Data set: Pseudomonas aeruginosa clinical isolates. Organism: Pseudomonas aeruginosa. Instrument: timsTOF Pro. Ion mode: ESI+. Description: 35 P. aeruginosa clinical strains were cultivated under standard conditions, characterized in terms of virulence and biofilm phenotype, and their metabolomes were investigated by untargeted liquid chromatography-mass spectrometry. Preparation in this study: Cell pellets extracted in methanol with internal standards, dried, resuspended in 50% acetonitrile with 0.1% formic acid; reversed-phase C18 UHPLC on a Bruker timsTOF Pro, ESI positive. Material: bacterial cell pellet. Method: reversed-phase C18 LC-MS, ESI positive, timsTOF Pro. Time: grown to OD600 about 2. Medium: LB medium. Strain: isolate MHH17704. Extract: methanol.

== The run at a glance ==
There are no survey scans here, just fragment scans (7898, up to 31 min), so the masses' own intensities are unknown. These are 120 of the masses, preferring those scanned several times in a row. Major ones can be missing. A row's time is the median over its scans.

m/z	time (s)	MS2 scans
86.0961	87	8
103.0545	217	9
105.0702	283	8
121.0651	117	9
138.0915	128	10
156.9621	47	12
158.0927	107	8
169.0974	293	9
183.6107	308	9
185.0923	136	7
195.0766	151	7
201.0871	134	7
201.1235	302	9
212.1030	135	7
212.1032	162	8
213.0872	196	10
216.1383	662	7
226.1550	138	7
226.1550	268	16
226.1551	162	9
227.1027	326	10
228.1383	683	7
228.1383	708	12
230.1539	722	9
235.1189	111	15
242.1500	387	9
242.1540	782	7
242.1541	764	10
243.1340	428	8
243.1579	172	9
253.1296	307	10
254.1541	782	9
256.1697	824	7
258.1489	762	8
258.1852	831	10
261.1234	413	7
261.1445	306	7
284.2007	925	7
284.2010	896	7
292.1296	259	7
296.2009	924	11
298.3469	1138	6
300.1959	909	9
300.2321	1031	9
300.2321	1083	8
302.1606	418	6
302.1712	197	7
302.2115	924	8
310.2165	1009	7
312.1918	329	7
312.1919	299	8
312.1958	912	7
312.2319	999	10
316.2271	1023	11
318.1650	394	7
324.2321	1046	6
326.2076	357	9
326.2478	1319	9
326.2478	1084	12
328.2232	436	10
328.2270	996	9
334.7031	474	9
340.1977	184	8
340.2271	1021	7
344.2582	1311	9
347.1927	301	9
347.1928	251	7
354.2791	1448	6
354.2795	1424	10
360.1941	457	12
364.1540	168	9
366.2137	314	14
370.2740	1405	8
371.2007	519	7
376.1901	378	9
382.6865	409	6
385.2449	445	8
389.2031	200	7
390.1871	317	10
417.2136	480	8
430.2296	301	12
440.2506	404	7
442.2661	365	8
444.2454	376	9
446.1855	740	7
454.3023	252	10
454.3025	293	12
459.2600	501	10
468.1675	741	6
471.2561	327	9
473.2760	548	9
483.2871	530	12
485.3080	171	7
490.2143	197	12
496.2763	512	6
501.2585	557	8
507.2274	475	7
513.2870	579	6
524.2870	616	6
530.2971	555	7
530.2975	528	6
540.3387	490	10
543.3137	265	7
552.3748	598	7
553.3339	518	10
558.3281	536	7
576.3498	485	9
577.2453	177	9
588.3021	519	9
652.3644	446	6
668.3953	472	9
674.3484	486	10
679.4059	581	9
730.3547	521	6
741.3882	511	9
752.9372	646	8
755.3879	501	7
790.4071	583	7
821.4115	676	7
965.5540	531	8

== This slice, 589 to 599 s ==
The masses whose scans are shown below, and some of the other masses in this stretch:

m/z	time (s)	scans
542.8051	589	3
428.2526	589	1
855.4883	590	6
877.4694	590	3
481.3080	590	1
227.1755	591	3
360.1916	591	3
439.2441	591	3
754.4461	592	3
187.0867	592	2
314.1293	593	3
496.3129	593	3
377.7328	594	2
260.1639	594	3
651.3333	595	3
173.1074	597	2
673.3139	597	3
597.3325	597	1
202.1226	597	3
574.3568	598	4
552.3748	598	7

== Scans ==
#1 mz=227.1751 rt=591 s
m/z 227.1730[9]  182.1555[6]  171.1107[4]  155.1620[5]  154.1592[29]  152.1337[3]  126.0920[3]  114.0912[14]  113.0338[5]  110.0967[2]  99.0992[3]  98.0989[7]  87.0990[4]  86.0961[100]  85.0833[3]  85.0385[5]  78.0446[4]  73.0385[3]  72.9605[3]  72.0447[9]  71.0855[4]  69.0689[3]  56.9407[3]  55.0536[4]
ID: C12H23N2O2+; most likely C12H22N2O2 as [M+H]+. No structure assigned. Likely class: Carboxylic acids and derivatives.
Candidates for C12H22N2O2 [M+H]+, with the chance of each:
0.51 Cyclo(L-leucyl-leucyl), CC(C)CC1NC(=O)C(CC(C)C)NC1=O
0.04 Cyclo-(Leu-Ile), CCC(C)C1N=C(O)C(CC(C)C)N=C1O
0.45 other
Peak assignments:
72.0447 = C3H6NO+
86.0961 = C5H12N+
113.0338 = C4H5N2O2+
114.0912 = C6H12NO+
154.1592 = C10H20N+ loss of C2H3NO2
227.1730 = C12H23N2O2+ precursor

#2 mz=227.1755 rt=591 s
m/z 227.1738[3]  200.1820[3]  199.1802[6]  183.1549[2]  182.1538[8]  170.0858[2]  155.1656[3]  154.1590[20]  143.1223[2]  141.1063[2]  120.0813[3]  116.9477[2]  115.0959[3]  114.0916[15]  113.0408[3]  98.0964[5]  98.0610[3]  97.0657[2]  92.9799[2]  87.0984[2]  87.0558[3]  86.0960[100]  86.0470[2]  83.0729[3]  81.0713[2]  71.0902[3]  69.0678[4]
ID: Ion formula C12H23N2O2+; adduct and structure open. Likely class: Carboxylic acids and derivatives.
Peak assignments:
86.0960 = C5H12N+
98.0964 = C6H12N+
114.0916 = C6H12NO+
154.1590 = C10H20N+ loss of C2H3NO2
182.1538 = C11H20NO+ loss of CH3NO
199.1802 = C11H23N2O+ loss of CO
227.1738 = C12H23N2O2+ precursor

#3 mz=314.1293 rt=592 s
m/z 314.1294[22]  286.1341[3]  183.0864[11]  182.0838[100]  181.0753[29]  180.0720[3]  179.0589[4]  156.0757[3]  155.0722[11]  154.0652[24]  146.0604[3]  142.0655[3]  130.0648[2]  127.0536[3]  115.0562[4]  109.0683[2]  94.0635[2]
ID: Candidate ion formulas, none certain: C20H16N3O+, score 0.16.

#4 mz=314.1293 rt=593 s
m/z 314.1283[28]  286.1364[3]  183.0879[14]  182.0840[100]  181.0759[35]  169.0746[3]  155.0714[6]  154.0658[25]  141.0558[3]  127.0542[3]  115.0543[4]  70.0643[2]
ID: [M+H]+ of C20H15N3O; best candidate, uncertain: 3-(9H-pyrido[3,4-b]indol-1-ylmethyl)-1,3-dihydroindol-2-one, O=C1Nc2ccccc2C1Cc1nccc2c1[nH]c1ccccc12.
Candidates for C20H15N3O [M+H]+, with the chance of each:
0.65 3-(9H-pyrido[3,4-b]indol-1-ylmethyl)-1,3-dihydroindol-2-one, O=C1Nc2ccccc2C1Cc1nccc2c1[nH]c1ccccc12
0.35 other
Peak assignments:
115.0543 = C9H7+
154.0658 = C11H8N+
181.0759 = C12H9N2+
182.0840 = C12H10N2+•
314.1283 = C20H16N3O+ precursor

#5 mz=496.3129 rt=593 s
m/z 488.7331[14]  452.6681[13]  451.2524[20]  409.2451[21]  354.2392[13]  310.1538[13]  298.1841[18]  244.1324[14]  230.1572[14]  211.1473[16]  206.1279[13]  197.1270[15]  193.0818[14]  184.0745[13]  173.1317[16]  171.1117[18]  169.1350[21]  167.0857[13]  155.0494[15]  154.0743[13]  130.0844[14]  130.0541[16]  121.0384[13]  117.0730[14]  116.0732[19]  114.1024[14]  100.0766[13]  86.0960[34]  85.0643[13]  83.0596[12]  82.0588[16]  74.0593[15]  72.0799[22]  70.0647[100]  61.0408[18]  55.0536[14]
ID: Fragments with one fitting formula: 114.1024 C5H12N3+, 86.0960 C5H12N+, 70.0647 C4H8N+.

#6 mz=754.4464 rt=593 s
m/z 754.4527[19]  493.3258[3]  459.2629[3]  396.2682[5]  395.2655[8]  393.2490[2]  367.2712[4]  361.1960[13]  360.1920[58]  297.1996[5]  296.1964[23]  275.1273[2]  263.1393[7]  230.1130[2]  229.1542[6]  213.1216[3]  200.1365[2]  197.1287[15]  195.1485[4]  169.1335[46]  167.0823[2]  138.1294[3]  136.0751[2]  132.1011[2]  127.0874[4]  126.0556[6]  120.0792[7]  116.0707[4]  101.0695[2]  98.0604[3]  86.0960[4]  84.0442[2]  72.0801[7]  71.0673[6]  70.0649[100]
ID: Fragments with one fitting formula: 169.1335 C9H17N2O+, 126.0556 C6H8NO2+, 70.0649 C4H8N+.

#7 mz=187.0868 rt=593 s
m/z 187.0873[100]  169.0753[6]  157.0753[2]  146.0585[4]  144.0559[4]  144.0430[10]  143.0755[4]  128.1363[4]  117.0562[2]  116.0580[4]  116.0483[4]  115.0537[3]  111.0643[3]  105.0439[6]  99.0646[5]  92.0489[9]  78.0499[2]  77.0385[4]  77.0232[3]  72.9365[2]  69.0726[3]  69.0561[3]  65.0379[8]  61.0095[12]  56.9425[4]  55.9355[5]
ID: Best ion formula, uncertain: C11H11N2O+.

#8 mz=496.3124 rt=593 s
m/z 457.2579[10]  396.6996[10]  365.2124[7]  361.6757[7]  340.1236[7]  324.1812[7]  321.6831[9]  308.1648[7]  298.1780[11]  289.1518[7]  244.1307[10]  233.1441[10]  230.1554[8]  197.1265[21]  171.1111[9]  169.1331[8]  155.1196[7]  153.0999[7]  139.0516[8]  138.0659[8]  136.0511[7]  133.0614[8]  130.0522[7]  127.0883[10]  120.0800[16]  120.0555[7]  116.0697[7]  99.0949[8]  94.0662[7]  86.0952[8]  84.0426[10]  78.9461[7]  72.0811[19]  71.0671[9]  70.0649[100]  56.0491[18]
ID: Best ion formula, uncertain: C24H42N5O6+.
Peak assignments:
56.0491 = C3H6N+
70.0649 = C4H8N+
72.0811 = C4H10N+
94.0662 = C6H8N+
120.0555 = C6H6N3+
120.0800 = C8H10N+
133.0614 = C4H9N2O3+
136.0511 = C6H6N3O+
138.0659 = C6H8N3O+
169.1331 = C9H17N2O+
197.1265 = C8H15N5O+•
289.1518 = C11H21N4O5+
298.1780 = C16H26O5+•
324.1812 = C17H26NO5+

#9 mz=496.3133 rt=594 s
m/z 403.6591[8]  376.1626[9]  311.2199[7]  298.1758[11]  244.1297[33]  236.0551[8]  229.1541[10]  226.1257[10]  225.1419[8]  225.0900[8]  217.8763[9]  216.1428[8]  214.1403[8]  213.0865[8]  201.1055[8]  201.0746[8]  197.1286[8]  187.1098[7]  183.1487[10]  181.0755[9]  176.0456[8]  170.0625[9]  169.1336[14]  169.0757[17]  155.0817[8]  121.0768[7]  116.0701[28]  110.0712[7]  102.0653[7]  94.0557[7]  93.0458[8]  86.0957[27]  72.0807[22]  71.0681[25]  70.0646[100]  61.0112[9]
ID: Fragments with one fitting formula: 169.1336 C9H17N2O+, 155.0817 C7H11N2O2+, 110.0712 C5H8N3+, 72.0807 C4H10N+.

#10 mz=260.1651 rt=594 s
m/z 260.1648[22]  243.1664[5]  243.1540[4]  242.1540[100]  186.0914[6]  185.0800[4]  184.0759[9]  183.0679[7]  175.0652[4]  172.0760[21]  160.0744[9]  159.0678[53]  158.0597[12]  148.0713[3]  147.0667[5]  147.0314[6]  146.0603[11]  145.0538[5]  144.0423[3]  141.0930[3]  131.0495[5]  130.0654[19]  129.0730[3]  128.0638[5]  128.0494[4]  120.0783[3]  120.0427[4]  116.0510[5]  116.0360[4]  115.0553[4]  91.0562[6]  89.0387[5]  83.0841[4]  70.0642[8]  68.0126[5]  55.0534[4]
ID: C16H22NO2+; most likely C16H21NO2 as [M+H]+. No structure assigned. Likely class: Quinolines and derivatives.
Candidates for C16H21NO2 [M+H]+, with the chance of each:
0.26 2-(1-hydroxyheptyl)-1H-quinolin-4-one, CCCCCCC(O)c1cc(=O)c2ccccc2[nH]1
0.04 2-(7-hydroxyheptyl)-1H-quinolin-4-one, O=c1cc(CCCCCCCO)[nH]c2ccccc12
0.03 2-heptyl-3-hydroxy-3H-quinolin-4-one, CCCCCCCC1=Nc2ccccc2C(=O)C1O
0.67 other
Peak assignments:
55.0534 = C4H7+
68.0126 = C3H2NO+
70.0642 = C4H8N+
89.0387 = C7H5+
130.0654 = C9H8N+
131.0495 = C9H7O+
146.0603 = C9H8NO+
158.0597 = C10H8NO+
159.0678 = C10H9NO+•
172.0760 = C11H10NO+ loss of C5H12O
186.0914 = C12H12NO+ loss of C4H10O
242.1540 = C16H20NO+ loss of H2O
260.1648 = C16H22NO2+ precursor

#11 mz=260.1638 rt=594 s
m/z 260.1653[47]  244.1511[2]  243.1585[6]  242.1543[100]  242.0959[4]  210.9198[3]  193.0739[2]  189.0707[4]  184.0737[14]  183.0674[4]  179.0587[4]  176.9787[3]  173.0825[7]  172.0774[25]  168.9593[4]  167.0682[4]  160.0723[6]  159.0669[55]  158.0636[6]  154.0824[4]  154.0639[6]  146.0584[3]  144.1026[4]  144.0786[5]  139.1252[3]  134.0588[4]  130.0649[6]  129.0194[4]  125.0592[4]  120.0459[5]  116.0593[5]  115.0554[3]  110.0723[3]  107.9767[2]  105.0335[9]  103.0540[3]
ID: Neutral losses: H2O to 242.1543. Fragments with one fitting formula: 159.0669 C8H7N4+, 130.0649 C9H8N+.

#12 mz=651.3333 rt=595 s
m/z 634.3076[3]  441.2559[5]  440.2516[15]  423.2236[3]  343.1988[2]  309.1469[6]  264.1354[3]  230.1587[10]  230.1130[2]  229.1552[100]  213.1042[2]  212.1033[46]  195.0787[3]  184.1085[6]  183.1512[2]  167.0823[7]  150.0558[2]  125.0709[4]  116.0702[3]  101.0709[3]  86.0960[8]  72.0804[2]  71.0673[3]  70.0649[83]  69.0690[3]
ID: Fragments with one fitting formula: 167.0823 C8H11N2O2+, 86.0960 C5H12N+, 70.0649 C4H8N+.

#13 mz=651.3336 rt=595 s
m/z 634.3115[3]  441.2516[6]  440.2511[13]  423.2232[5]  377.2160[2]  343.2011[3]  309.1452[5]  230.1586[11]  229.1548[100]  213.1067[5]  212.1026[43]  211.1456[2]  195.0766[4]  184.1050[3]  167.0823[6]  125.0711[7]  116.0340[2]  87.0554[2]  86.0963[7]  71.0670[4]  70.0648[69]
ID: Fragments with one fitting formula: 167.0823 C8H11N2O2+, 125.0711 C6H9N2O+, 86.0963 C5H12N+, 70.0648 C4H8N+.

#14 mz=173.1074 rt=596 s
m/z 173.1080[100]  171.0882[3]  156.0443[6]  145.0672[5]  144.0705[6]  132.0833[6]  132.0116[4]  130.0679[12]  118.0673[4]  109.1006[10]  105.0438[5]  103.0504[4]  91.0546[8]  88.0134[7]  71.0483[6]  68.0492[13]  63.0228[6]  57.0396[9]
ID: Best ion formula, uncertain: C11H13N2+.

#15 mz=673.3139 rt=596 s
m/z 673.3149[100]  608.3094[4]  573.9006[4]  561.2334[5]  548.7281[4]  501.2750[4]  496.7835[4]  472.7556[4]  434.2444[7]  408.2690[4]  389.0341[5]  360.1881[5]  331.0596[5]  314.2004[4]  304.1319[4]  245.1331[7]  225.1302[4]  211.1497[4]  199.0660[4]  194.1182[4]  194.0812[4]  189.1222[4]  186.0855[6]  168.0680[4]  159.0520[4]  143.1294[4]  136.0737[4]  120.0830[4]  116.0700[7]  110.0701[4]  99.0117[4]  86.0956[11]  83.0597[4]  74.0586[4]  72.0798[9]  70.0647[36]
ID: Fragments with one fitting formula: 143.1294 C6H15N4+, 70.0647 C4H8N+.

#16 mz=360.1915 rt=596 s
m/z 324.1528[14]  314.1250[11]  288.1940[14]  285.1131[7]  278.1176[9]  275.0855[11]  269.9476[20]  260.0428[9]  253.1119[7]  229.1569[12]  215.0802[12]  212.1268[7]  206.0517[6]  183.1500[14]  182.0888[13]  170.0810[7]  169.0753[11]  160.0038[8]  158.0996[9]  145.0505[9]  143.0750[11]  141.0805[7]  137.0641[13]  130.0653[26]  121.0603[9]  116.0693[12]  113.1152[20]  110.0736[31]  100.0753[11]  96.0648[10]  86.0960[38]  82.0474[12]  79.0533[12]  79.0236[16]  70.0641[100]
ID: Best ion formula, uncertain: C19H26N3O4+.

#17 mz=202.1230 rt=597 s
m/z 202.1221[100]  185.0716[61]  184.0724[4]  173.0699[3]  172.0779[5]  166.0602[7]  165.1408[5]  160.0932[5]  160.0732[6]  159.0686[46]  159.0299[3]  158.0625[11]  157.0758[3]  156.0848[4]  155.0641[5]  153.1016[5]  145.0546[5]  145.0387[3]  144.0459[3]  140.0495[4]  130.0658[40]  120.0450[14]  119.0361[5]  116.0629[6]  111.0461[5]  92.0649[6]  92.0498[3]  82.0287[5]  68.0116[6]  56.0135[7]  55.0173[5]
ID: C13H16NO+; most likely C13H15NO as [M+H]+. No structure assigned.
Candidates for C13H15NO [M+H]+, with the chance of each:
0.14 2-butyl-1H-quinolin-4-one, CCCCc1cc(=O)c2ccccc2[nH]1
0.86 other
Peak assignments:
55.0173 = C3H3O+
56.0135 = C2H2NO+
82.0287 = C4H4NO+
92.0498 = C6H6N+
120.0450 = C7H6NO+ loss of C6H10
130.0658 = C9H8N+ loss of C4H8O
140.0495 = C10H6N+
159.0686 = C10H9NO+•
202.1221 = C13H16NO+ precursor

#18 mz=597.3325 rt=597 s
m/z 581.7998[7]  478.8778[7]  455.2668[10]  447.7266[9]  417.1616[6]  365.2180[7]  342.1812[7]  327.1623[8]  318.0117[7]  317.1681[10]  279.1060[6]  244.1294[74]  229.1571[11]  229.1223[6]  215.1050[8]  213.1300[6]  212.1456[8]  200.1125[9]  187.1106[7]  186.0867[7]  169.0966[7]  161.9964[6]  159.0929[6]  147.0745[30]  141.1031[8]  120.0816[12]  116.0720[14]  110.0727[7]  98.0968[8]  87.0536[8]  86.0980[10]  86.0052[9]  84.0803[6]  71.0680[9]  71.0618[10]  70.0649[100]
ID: Fragments with one fitting formula: 98.0968 C6H12N+, 84.0803 C5H10N+, 70.0649 C4H8N+.

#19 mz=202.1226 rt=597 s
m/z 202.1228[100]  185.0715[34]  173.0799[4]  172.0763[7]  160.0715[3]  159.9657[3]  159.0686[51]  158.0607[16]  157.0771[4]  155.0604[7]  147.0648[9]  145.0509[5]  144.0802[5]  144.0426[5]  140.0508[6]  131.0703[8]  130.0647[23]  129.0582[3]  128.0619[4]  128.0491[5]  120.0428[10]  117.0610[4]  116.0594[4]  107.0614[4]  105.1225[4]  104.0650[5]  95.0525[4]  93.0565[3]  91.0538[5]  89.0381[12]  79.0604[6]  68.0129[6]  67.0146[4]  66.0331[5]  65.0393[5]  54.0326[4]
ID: C13H16NO+; most likely C13H15NO as [M+H]+. No structure assigned. Likely class: Quinolines and derivatives.
Candidates for C13H15NO [M+H]+, with the chance of each:
0.19 2-butyl-1H-quinolin-4-one, CCCCc1cc(=O)c2ccccc2[nH]1
0.81 other
Peak assignments:
65.0393 = C5H5+
66.0331 = C4H4N+
68.0129 = C3H2NO+
89.0381 = C7H5+
91.0538 = C7H7+
128.0491 = C9H6N+ loss of C4H10O
130.0647 = C9H8N+ loss of C4H8O
144.0802 = C10H10N+ loss of C3H6O
158.0607 = C10H8NO+ loss of C3H8
159.0686 = C10H9NO+•
172.0763 = C11H10NO+ loss of C2H6
202.1228 = C13H16NO+ precursor

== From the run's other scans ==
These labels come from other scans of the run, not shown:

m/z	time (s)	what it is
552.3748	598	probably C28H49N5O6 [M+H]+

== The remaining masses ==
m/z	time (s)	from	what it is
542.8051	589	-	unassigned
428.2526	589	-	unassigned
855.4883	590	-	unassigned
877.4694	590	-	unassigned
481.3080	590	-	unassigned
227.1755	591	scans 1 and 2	probably C12H22N2O2 [M+H]+
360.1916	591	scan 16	tentatively C19H26N3O4+
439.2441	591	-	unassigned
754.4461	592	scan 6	unassigned
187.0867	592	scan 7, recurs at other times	tentatively C11H11N2O+ (perhaps background, or a peak's tail)
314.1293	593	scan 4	tentatively 3-(9H-pyrido[3,4-b]indol-1-ylmethyl)-1,3-dihydroindol-2-one, C20H15N3O [M+H]+
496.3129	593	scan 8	tentatively C24H42N5O6+
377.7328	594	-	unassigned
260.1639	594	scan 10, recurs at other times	probably C16H21NO2 [M+H]+ (perhaps background, or a peak's tail)
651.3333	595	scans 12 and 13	unassigned
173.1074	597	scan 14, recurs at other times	tentatively C11H13N2+ (perhaps background, or a peak's tail)
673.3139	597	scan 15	unassigned
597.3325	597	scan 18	unassigned
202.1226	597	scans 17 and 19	probably C13H15NO [M+H]+
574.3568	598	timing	probably [M+Na]+ of the molecule that gives 552.3748 (C28H49N5O6)

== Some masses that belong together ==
- At 598 s, 2 masses probably come from one molecule, C28H49N5O6: 552.3748 [M+H]+ and 574.3568 [M+Na]+.